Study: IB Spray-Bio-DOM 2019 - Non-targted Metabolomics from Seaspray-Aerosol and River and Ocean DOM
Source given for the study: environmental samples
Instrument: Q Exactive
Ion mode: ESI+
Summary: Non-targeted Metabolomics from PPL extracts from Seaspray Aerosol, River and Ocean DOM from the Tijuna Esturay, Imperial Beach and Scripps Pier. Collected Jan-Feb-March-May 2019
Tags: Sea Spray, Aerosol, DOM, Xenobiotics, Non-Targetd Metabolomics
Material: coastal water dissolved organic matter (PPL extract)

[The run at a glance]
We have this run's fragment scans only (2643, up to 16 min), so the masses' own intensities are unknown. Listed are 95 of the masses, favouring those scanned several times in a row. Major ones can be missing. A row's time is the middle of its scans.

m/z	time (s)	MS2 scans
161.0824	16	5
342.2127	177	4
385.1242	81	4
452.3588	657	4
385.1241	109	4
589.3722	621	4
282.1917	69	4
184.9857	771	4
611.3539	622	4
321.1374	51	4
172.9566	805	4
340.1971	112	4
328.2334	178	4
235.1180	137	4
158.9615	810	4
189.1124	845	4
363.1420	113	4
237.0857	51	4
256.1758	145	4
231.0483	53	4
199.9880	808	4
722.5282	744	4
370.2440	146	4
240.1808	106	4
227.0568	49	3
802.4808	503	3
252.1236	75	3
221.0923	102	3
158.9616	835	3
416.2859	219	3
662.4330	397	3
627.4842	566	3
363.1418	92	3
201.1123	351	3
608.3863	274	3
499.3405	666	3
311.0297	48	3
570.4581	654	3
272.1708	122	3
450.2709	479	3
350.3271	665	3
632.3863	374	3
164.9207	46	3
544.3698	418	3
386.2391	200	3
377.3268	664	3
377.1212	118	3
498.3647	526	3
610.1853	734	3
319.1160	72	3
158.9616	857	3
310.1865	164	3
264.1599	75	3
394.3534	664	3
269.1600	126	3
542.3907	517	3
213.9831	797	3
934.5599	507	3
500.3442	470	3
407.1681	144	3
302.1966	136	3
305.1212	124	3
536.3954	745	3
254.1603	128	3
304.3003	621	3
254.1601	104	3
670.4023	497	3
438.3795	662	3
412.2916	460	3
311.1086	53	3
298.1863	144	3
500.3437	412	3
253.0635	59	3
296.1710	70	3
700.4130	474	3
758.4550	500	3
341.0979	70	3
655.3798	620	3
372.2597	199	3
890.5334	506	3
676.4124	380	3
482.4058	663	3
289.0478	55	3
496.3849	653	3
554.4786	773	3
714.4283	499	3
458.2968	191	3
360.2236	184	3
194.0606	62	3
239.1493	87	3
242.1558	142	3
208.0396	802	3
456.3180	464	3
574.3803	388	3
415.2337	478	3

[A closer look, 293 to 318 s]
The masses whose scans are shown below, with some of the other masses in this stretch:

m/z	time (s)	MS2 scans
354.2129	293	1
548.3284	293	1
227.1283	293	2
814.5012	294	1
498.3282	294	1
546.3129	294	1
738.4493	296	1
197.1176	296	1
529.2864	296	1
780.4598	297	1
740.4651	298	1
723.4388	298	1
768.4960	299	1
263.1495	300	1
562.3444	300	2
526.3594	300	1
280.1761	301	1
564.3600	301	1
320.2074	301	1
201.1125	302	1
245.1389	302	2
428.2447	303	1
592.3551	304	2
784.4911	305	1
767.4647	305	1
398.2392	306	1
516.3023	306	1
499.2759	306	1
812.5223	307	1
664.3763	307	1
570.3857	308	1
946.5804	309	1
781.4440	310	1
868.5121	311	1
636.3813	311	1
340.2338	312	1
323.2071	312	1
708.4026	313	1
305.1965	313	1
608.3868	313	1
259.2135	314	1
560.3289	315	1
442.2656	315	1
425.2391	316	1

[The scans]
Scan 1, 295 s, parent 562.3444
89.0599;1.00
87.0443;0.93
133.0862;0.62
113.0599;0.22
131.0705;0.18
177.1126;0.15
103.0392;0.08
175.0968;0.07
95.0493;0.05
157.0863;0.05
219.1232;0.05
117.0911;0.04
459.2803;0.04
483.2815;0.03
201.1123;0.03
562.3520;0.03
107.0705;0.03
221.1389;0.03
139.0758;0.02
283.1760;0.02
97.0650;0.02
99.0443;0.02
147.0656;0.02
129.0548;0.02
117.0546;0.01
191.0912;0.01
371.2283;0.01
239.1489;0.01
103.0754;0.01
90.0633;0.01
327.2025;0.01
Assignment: C24H52NO13+; most likely C24H48O13 as [M+NH4]+. No structure assigned. (p = 0.92).
Possible structures for C24H48O13 [M+NH4]+ (probability):
  COC(=O)CCOCCOCCOCCOCCOCCOCCOCCOCCOCCOCCO: 0.40
  O=C(O)CCCOCCOCCOCCOCCOCCOCCOCCOCCOCCOCCO (in silico): 0.04
  none of these: 0.56
Peak formulas, by exact mass:
  m/z 219.1232 C10H19O5+
  m/z 175.0968 C8H15O4+
  m/z 157.0863 C8H13O3+
  m/z 131.0705 C6H11O3+
  m/z 117.0911 C6H13O2+
  m/z 113.0599 C6H9O2+
  m/z 103.0392 C4H7O3+
  m/z 95.0493 C6H7O+
  m/z 89.0599 C4H9O2+
  m/z 87.0443 C4H7O2+

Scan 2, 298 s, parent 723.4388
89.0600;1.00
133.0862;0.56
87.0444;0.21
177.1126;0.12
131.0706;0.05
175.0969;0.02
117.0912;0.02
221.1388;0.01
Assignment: Best structure, with high confidence: HO-PEG16-OH, OCCOCCOCCOCCOCCOCCOCCOCCOCCOCCOCCOCCOCCOCCOCCOCCO (C32H66O17, [M+H]+). (p = 0.95). Likely class: Organooxygen compounds.
Possible structures for C32H66O17 [M+H]+ (probability):
  HO-PEG16-OH, OCCOCCOCCOCCOCCOCCOCCOCCOCCOCCOCCOCCOCCOCCOCCOCCO: 0.95
  none of these: 0.05
Peak formulas, by exact mass:
  m/z 131.0706 C6H11O3+
  m/z 89.0600 C4H9O2+
  m/z 87.0444 C4H7O2+

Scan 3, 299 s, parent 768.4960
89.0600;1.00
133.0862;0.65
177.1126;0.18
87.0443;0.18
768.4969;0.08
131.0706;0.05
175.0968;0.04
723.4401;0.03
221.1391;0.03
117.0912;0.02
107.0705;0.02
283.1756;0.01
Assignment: C34H74NO17+; most likely C34H70O17 as [M+NH4]+. No structure assigned. (p = 0.91). Likely class: Organooxygen compounds.
Possible structures for C34H70O17 [M+NH4]+ (probability):
  CCC(CO)(COCCOCCOCCOCCOCCOCCOCCO)COCCOCCOCCOCCOCCOCCOCCO (in silico): 0.07
  CCC(COCCOCCOCCOCCO)(COCCOCCOCCOCCOCCO)COCCOCCOCCOCCOCCO (in silico): 0.04
  none of these: 0.89
Peak formulas, by exact mass:
  m/z 768.4969 precursor
  m/z 131.0706 C6H11O3+
  m/z 89.0600 C4H9O2+
  m/z 87.0443 C4H7O2+

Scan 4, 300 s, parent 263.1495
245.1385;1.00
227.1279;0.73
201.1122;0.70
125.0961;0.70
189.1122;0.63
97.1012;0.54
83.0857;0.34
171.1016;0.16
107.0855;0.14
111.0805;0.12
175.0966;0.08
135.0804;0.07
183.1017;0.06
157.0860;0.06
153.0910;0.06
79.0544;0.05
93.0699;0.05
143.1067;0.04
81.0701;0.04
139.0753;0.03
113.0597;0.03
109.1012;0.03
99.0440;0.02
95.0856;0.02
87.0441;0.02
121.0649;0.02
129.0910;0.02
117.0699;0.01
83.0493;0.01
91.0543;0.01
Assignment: Likely the lipid MG 9:1;O2 (C12H22O6, [M+H]+). (p = 0.74).
Peak formulas, by exact mass:
  m/z 245.1385 C12H21O5+ (loss of H2O)
  m/z 227.1279 C12H19O4+ (loss of 2 H2O)
  m/z 201.1122 C10H17O4+ (loss of C2H6O2)
  m/z 189.1122 C9H17O4+ (loss of C3H6O2)
  m/z 183.1017 C10H15O3+
  m/z 175.0966 C8H15O4+ (loss of C4H8O2)
  m/z 171.1016 C9H15O3+ (loss of C3H8O3)
  m/z 157.0860 C8H13O3+
  m/z 153.0910 C9H13O2+
  m/z 143.1067 C8H15O2+
  m/z 135.0804 C9H11O+
  m/z 125.0961 C8H13O+
  m/z 111.0805 C7H11O+
  m/z 107.0855 C8H11+
  m/z 97.1012 C7H13+
  m/z 93.0699 C7H9+
  m/z 83.0857 C6H11+
  m/z 81.0701 C6H9+
  m/z 79.0544 C6H7+

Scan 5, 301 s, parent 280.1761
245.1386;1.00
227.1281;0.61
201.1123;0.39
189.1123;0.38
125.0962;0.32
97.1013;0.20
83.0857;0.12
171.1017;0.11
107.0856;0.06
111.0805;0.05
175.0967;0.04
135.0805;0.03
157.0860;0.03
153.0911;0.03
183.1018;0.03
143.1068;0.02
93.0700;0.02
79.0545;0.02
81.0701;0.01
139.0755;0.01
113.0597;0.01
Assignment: Elutes with scan 4, and together they fit one molecule, C12H22O6, as [M+H]+ there and [M+NH4]+ here. So this ion is probably C12H26NO6+.
Peak formulas, by exact mass:
  m/z 245.1386 C12H21O5+ (loss of H2O + NH3)
  m/z 227.1281 C12H19O4+ (loss of 2 H2O + NH3)
  m/z 201.1123 C10H17O4+
  m/z 189.1123 C9H17O4+ (loss of C3H9NO2)
  m/z 175.0967 C8H15O4+
  m/z 171.1017 C9H15O3+
  m/z 125.0962 C8H13O+
  m/z 111.0805 C7H11O+
  m/z 107.0856 C8H11+
  m/z 97.1013 C7H13+
  m/z 83.0857 C6H11+

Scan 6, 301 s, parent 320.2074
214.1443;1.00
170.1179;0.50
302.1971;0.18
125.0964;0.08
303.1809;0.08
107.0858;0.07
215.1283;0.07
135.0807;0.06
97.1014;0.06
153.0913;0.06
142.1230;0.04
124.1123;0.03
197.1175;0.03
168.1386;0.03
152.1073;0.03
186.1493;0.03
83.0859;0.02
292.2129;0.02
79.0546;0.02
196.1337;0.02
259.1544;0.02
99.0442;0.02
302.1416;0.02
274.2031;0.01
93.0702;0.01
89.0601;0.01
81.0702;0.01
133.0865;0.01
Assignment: C15H30NO6+; most likely C15H29NO6 as [M+H]+. No structure assigned. (p = 0.99).
Possible structures for C15H29NO6 [M+H]+ (probability):
  NC(=O)CCCCCCCC(=O)OCCOCCOCCO (in silico): 0.21
  none of these: 0.79
Peak formulas, by exact mass:
  m/z 303.1809 C15H27O6+ (loss of NH3)
  m/z 302.1971 C15H28NO5+ (loss of H2O)
  m/z 215.1283 C11H19O4+
  m/z 214.1443 C11H20NO3+
  m/z 170.1179 C9H16NO2+
  m/z 153.0913 C9H13O2+
  m/z 142.1230 C8H16NO+
  m/z 135.0807 C9H11O+
  m/z 125.0964 C8H13O+
  m/z 107.0858 C8H11+
  m/z 97.1014 C7H13+

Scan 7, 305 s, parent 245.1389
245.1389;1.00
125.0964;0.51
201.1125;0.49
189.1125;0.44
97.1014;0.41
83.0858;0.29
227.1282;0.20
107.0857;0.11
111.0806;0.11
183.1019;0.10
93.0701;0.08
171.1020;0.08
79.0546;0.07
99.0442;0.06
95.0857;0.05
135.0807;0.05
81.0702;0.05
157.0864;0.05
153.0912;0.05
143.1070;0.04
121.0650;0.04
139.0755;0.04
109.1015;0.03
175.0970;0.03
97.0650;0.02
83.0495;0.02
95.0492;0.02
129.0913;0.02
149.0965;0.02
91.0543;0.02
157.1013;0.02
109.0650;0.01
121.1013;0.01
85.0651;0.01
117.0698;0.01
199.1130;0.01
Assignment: Appears at about the same time as scan 4, and together they fit one molecule, C12H22O6, as [M+H]+ there and [M+H-H2O]+ here. The ion is then C12H21O5+.
Peak formulas, by exact mass:
  m/z 245.1389 precursor
  m/z 227.1282 C12H19O4+ (loss of H2O)
  m/z 201.1125 C10H17O4+ (loss of C2H4O)
  m/z 189.1125 C9H17O4+ (loss of C3H4O)
  m/z 183.1019 C10H15O3+ (loss of C2H6O2)
  m/z 175.0970 C8H15O4+ (loss of C4H6O)
  m/z 171.1020 C9H15O3+ (loss of C3H6O2)
  m/z 157.0864 C8H13O3+ (loss of C4H8O2)
  m/z 153.0912 C9H13O2+ (loss of C3H8O3)
  m/z 143.1070 C8H15O2+
  m/z 139.0755 C8H11O2+
  m/z 135.0807 C9H11O+
  m/z 125.0964 C8H13O+
  m/z 121.0650 C8H9O+
  m/z 111.0806 C7H11O+
  m/z 109.1015 C8H13+
  m/z 107.0857 C8H11+
  m/z 99.0442 C5H7O2+
  m/z 97.1014 C7H13+
  m/z 95.0857 C7H11+
  m/z 93.0701 C7H9+
  m/z 83.0858 C6H11+
  m/z 81.0702 C6H9+
  m/z 79.0546 C6H7+

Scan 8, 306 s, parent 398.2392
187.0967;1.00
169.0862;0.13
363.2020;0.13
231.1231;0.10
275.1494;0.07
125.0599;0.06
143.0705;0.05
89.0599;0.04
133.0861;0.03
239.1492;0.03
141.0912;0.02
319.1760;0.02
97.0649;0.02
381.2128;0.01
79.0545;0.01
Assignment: C17H36NO9+; most likely C17H32O9 as [M+NH4]+. No structure assigned. (p = 0.97).
Possible structures for C17H32O9 [M+NH4]+ (probability):
  O=C(O)CCCCCC(=O)OCCOCCOCCOCCOCCO (in silico): 0.16
  none of these: 0.84
Peak formulas, by exact mass:
  m/z 363.2020 C17H31O8+ (loss of H2O + NH3)
  m/z 187.0967 C9H15O4+
  m/z 169.0862 C9H13O3+
  m/z 143.0705 C7H11O3+
  m/z 125.0599 C7H9O2+
  m/z 89.0599 C4H9O2+

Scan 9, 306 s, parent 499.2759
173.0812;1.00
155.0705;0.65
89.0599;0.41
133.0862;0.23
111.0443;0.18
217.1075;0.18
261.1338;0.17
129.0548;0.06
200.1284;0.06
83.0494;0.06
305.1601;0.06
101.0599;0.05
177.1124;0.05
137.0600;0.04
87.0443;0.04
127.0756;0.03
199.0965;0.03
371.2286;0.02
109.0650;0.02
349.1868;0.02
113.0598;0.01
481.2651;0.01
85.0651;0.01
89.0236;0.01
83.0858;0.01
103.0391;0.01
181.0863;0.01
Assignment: Tentatively O=C(O)CCCCC(=O)OCCOCCOCCOCCOCCOCCOCCOCCO or a related isomer (C22H42O12, [M+H]+). (p = 0.51).
Possible structures for C22H42O12 [M+H]+ (probability):
  O=C(O)CCCCC(=O)OCCOCCOCCOCCOCCOCCOCCOCCO: 0.40
  O=C(CCCCC(=O)OCCOCCOCCOCCO)OCCOCCOCCOCCO: 0.04
  none of these: 0.56
Peak formulas, by exact mass:
  m/z 305.1601 C14H25O7+
  m/z 261.1338 C12H21O6+
  m/z 217.1075 C10H17O5+
  m/z 173.0812 C8H13O4+
  m/z 155.0705 C8H11O3+
  m/z 129.0548 C6H9O3+
  m/z 111.0443 C6H7O2+
  m/z 101.0599 C5H9O2+
  m/z 89.0599 C4H9O2+
  m/z 83.0494 C5H7O+

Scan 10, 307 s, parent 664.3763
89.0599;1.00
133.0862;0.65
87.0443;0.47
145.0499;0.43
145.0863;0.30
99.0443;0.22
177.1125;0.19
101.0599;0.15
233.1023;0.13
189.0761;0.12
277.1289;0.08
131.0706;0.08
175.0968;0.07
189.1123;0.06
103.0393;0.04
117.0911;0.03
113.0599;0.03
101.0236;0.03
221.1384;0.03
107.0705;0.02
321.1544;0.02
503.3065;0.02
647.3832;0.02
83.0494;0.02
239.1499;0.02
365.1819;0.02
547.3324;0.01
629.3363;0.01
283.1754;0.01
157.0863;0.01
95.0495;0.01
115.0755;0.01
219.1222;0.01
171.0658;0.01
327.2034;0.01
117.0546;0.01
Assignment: C28H58NO16+; most likely C28H54O16 as [M+NH4]+. No structure assigned. This scan alone may not settle the call. (p = 0.79).
Possible structures for C28H54O16 [M+NH4]+ (probability):
  COC(=O)CCOCCOCCOCCOCCOCCOCCOCCOCCOCCOCCOCCOCC(=O)O: 0.17
  CC(=O)OCCOCCOCCOCCOCCOCCOCCOCCOCCOCCOCCOCCOCC(=O)O: 0.08
  COC(=O)COCCOCCOCCOCCOCCOCCOCCOCCOCCOCCOCCOCC(=O)OC: 0.06
  none of these: 0.69
Peak formulas, by exact mass:
  m/z 277.1289 C12H21O7+
  m/z 233.1023 C10H17O6+
  m/z 189.1123 C9H17O4+
  m/z 189.0761 C8H13O5+
  m/z 175.0968 C8H15O4+
  m/z 145.0863 C7H13O3+
  m/z 145.0499 C6H9O4+
  m/z 131.0706 C6H11O3+
  m/z 101.0599 C5H9O2+
  m/z 99.0443 C5H7O2+
  m/z 89.0599 C4H9O2+
  m/z 87.0443 C4H7O2+

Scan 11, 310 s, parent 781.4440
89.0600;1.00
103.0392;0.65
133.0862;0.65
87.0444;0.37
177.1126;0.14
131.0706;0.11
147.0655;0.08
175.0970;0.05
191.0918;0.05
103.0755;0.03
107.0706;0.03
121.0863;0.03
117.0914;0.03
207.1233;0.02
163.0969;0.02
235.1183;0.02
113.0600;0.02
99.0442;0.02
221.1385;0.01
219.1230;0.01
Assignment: Small ions: 147.0655 C6H11O4+, 131.0706 C6H11O3+, 103.0392 C4H7O3+, 89.0600 C4H9O2+, 87.0444 C4H7O2+. Often a marker: 89.0600 (polyethylene glycol unit); isomers are possible.

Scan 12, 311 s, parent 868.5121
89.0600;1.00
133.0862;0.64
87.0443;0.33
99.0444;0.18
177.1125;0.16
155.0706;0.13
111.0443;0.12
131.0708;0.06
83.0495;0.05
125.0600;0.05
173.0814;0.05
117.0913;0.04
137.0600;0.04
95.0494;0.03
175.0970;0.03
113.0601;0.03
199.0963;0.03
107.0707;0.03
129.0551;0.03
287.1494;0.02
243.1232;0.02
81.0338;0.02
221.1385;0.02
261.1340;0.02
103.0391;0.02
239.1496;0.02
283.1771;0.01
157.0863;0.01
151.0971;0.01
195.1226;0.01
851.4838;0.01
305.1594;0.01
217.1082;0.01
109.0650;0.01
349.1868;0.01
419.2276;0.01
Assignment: Small ions: 155.0706 C8H11O3+, 131.0708 C6H11O3+, 111.0443 C6H7O2+, 99.0444 C5H7O2+, 89.0600 C4H9O2+, 87.0443 C4H7O2+. Often a marker: 89.0600 (polyethylene glycol unit); isomers are possible.

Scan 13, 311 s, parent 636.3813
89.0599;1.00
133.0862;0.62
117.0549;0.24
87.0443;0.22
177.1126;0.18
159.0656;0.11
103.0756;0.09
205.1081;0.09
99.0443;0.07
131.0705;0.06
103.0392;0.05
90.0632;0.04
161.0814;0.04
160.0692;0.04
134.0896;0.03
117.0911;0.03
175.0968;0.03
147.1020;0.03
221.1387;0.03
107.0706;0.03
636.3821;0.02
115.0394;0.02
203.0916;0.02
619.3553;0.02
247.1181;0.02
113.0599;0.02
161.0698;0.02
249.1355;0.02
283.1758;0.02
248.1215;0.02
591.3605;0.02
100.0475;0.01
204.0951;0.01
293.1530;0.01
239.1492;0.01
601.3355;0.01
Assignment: C27H58NO15+; most likely C27H54O15 as [M+NH4]+. No structure assigned. (p = 0.96). Likely class: Carboxylic acids and derivatives.
Possible structures for C27H54O15 [M+NH4]+ (probability):
  O=C(O)CCOCCOCCOCCOCCOCCOCCOCCOCCOCCOCCOCCOCCO: 0.18
  COC(=O)COCCOCCOCCOCCOCCOCCOCCOCCOCCOCCOCCOCCO: 0.13
  O=COCCOCCOCCOCCOCCOCCOCCOCCOCCOCCOCCOCCOCCO (in silico): 0.05
  none of these: 0.64
Peak formulas, by exact mass:
  m/z 636.3821 precursor
  m/z 205.1081 C9H17O5+
  m/z 161.0814 C7H13O4+
  m/z 159.0656 C7H11O4+
  m/z 131.0705 C6H11O3+
  m/z 117.0549 C5H9O3+
  m/z 103.0756 C5H11O2+
  m/z 103.0392 C4H7O3+
  m/z 99.0443 C5H7O2+
  m/z 89.0599 C4H9O2+
  m/z 87.0443 C4H7O2+

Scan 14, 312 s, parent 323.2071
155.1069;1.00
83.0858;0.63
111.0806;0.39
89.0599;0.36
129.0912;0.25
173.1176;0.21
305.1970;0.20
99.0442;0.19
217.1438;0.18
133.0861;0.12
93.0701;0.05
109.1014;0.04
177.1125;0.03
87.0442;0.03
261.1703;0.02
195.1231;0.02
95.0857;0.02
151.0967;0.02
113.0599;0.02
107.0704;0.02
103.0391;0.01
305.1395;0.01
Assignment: C15H31O7+; most likely C15H30O7 as [M+H]+. No structure assigned. (p = 0.96).
Peak formulas, by exact mass:
  m/z 305.1970 C15H29O6+ (loss of H2O)
  m/z 217.1438 C11H21O4+
  m/z 173.1176 C9H17O3+
  m/z 155.1069 C9H15O2+
  m/z 129.0912 C7H13O2+
  m/z 111.0806 C7H11O+
  m/z 109.1014 C8H13+
  m/z 99.0442 C5H7O2+
  m/z 93.0701 C7H9+
  m/z 89.0599 C4H9O2+
  m/z 83.0858 C6H11+

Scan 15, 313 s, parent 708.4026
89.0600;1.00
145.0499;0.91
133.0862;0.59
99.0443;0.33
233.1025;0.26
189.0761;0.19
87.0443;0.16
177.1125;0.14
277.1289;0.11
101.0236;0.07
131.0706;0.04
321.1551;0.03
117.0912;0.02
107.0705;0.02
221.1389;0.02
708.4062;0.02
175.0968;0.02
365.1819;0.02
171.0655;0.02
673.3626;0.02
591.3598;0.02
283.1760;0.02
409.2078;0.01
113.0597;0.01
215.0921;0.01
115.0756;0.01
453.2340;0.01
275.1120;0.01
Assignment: C30H62NO17+; most likely C30H58O17 as [M+NH4]+. No structure assigned. (p = 0.98). Likely class: Carboxylic acids and derivatives.
Possible structures for C30H58O17 [M+NH4]+ (probability):
  O=C(O)CCC(=O)OCCOCCOCCOCCOCCOCCOCCOCCOCCOCCOCCOCCOCCO (in silico): 0.11
  none of these: 0.89
Peak formulas, by exact mass:
  m/z 708.4062 precursor
  m/z 277.1289 C12H21O7+
  m/z 233.1025 C10H17O6+
  m/z 189.0761 C8H13O5+
  m/z 145.0499 C6H9O4+
  m/z 131.0706 C6H11O3+
  m/z 101.0236 C4H5O3+
  m/z 99.0443 C5H7O2+
  m/z 89.0600 C4H9O2+
  m/z 87.0443 C4H7O2+

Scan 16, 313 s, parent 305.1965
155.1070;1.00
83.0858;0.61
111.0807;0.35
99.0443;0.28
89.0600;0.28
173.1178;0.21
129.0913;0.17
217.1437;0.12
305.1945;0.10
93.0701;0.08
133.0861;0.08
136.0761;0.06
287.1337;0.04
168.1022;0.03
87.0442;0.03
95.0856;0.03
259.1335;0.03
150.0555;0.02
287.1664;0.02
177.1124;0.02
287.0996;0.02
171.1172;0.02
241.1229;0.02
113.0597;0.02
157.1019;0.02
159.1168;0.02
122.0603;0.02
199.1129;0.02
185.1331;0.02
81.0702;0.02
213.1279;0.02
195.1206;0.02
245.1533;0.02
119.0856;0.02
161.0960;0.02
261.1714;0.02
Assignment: Appears at about the same time as scan 14, and the two masses fit one molecule, C15H30O7, as [M+H]+ there and [M+H-H2O]+ here. That would make the ion C15H29O6+.
Peak formulas, by exact mass:
  m/z 305.1945 precursor
  m/z 217.1437 C11H21O4+ (loss of C4H8O2)
  m/z 173.1178 C9H17O3+
  m/z 155.1070 C9H15O2+
  m/z 129.0913 C7H13O2+
  m/z 111.0807 C7H11O+
  m/z 99.0443 C5H7O2+
  m/z 93.0701 C7H9+
  m/z 89.0600 C4H9O2+
  m/z 83.0858 C6H11+

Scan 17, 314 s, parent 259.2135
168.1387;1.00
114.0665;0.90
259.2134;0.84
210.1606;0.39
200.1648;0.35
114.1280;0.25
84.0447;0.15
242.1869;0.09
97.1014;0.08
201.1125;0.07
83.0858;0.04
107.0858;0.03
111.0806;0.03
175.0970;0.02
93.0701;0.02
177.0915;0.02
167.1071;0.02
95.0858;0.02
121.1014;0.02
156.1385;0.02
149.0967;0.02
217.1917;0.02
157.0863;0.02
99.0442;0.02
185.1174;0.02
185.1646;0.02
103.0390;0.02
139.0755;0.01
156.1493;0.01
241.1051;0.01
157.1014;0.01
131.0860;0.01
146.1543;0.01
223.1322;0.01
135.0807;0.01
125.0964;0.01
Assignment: C12H27N4O2+; most likely C12H26N4O2 as [M+H]+. No structure assigned. (p = 0.85). Likely class: Carboxylic acids and derivatives.
Peak formulas, by exact mass:
  m/z 259.2134 precursor
  m/z 242.1869 C12H24N3O2+ (loss of NH3)
  m/z 210.1606 C11H20N3O+
  m/z 200.1648 C11H22NO2+ (loss of CH5N3)
  m/z 168.1387 C10H18NO+ (loss of C2H9N3O)
  m/z 114.1280 C7H16N+
  m/z 114.0665 C4H8N3O+
  m/z 97.1014 C7H13+
  m/z 84.0447 C4H6NO+
  m/z 83.0858 C6H11+

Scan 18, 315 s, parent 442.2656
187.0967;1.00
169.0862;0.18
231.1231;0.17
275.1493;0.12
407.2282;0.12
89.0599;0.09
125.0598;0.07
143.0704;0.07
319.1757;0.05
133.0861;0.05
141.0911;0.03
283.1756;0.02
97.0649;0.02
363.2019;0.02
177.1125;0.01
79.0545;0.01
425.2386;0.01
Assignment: C19H40NO10+; most likely C19H36O10 as [M+NH4]+. No structure assigned. (p = 0.97).
Possible structures for C19H36O10 [M+NH4]+ (probability):
  O=C(O)CCCCCC(=O)OCCOCCOCCOCCOCCOCCO (in silico): 0.16
  none of these: 0.84
Peak formulas, by exact mass:
  m/z 407.2282 C19H35O9+ (loss of H2O + NH3)
  m/z 231.1231 C11H19O5+
  m/z 187.0967 C9H15O4+
  m/z 169.0862 C9H13O3+
  m/z 143.0704 C7H11O3+
  m/z 125.0598 C7H9O2+
  m/z 89.0599 C4H9O2+

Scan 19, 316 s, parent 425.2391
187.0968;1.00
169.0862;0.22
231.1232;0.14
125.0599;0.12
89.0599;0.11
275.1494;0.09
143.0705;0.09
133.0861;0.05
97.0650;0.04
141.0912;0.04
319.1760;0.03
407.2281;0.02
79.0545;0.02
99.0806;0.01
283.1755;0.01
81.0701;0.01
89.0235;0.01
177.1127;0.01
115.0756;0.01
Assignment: Elutes with scan 18, and the two masses fit one molecule, C19H36O10, as [M+NH4]+ there and [M+H]+ here. So this ion is probably C19H37O10+.
Peak formulas, by exact mass:
  m/z 275.1494 C13H23O6+
  m/z 231.1232 C11H19O5+
  m/z 187.0968 C9H15O4+
  m/z 169.0862 C9H13O3+
  m/z 143.0705 C7H11O3+
  m/z 125.0599 C7H9O2+
  m/z 89.0599 C4H9O2+

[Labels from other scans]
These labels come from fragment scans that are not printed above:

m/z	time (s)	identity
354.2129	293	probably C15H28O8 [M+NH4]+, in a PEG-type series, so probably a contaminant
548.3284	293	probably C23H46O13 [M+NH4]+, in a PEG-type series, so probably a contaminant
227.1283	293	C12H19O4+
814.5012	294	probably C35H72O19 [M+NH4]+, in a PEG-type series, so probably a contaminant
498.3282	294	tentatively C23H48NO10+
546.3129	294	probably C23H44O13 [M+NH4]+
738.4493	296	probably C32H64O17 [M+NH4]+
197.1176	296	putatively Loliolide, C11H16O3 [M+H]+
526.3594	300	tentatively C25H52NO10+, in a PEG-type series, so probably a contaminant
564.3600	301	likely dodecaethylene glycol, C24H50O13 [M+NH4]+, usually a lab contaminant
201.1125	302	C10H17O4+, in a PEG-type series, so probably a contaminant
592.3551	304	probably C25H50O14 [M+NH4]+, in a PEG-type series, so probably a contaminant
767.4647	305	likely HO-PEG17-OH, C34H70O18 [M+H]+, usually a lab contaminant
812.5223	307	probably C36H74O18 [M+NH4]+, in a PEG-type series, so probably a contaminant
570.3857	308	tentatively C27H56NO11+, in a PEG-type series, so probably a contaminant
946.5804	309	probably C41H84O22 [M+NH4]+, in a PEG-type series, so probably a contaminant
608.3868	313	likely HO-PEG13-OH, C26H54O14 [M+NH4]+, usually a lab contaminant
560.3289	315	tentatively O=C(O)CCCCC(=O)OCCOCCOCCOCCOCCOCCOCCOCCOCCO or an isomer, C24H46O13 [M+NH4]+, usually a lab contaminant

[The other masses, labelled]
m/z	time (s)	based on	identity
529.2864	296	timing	probably [M+H]+ of the molecule that gives 546.3129 (C23H44O13)
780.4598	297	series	probably an ethoxylated polymer, in a series with steps of C2H4O
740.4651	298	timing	probably [M+NH4]+ of the molecule that gives 723.4388 (HO-PEG16-OH), usually a lab contaminant
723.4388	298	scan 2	HO-PEG16-OH, C32H66O17 [M+H]+, usually a lab contaminant
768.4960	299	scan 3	probably C34H70O17 [M+NH4]+, in a PEG-type series, so probably a contaminant
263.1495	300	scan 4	likely MG 9:1;O2, C12H22O6 [M+H]+
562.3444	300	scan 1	probably C24H48O13 [M+NH4]+, in a PEG-type series, so probably a contaminant
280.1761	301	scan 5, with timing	probably [M+NH4]+ of the molecule that gives 263.1495 (likely MG 9:1;O2)
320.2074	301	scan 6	probably C15H29NO6 [M+H]+
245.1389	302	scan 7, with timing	probably [M+H-H2O]+ of the molecule that gives 263.1495 (likely MG 9:1;O2)
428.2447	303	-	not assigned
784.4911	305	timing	probably [M+NH4]+ of the molecule that gives 767.4647 (likely HO-PEG17-OH), usually a lab contaminant
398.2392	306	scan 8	probably C17H32O9 [M+NH4]+, in a PEG-type series, so probably a contaminant
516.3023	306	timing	probably [M+NH4]+ of the molecule that gives 499.2759 (tentatively O=C(O)CCCCC(=O)OCCOCCOCCOCCOCCOCCOCCOCCO or an isomer), usually a lab contaminant
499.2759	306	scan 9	tentatively O=C(O)CCCCC(=O)OCCOCCOCCOCCOCCOCCOCCOCCO or an isomer, C22H42O12 [M+H]+, usually a lab contaminant
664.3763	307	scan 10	probably C28H54O16 [M+NH4]+
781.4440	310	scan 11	not assigned
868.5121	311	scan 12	not assigned
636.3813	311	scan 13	probably C27H54O15 [M+NH4]+, in a PEG-type series, so probably a contaminant
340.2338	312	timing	probably [M+NH4]+ of the molecule that gives 323.2071 (C15H30O7)
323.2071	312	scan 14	probably C15H30O7 [M+H]+
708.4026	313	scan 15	probably C30H58O17 [M+NH4]+
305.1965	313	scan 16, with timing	probably [M+H-H2O]+ of the molecule that gives 323.2071 (C15H30O7)
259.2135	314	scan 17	probably C12H26N4O2 [M+H]+
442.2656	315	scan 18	probably C19H36O10 [M+NH4]+, in a PEG-type series, so probably a contaminant
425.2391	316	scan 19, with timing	probably [M+H]+ of the molecule that gives 442.2656 (C19H36O10), in a PEG-type series, so probably a contaminant

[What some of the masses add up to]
- At 294 s, 2 masses probably come from one molecule, C23H44O13: 546.3129 [M+NH4]+ and 529.2864 [M+H]+.
- At 298 s, 2 masses probably come from one molecule, HO-PEG16-OH (C32H66O17), usually a lab contaminant: 723.4388 [M+H]+ and 740.4651 [M+NH4]+.
- At 300 s, 3 masses probably come from one molecule, likely MG 9:1;O2 (C12H22O6): 263.1495 [M+H]+, 280.1761 [M+NH4]+ and 245.1389 [M+H-H2O]+.
- At 305 s, 2 masses probably come from one molecule, likely HO-PEG17-OH (C34H70O18), usually a lab contaminant: 767.4647 [M+H]+ and 784.4911 [M+NH4]+.
- At 306 s, 2 masses probably come from one molecule, tentatively O=C(O)CCCCC(=O)OCCOCCOCCOCCOCCOCCOCCOCCO or an isomer (C22H42O12), usually a lab contaminant: 499.2759 [M+H]+ and 516.3023 [M+NH4]+.
- At 312 s, 3 masses probably come from one molecule, C15H30O7: 323.2071 [M+H]+, 340.2338 [M+NH4]+ and 305.1965 [M+H-H2O]+.
- At 315 s, 2 masses probably come from one molecule, C19H36O10, in a PEG-type series, so probably a contaminant: 442.2656 [M+NH4]+ and 425.2391 [M+H]+.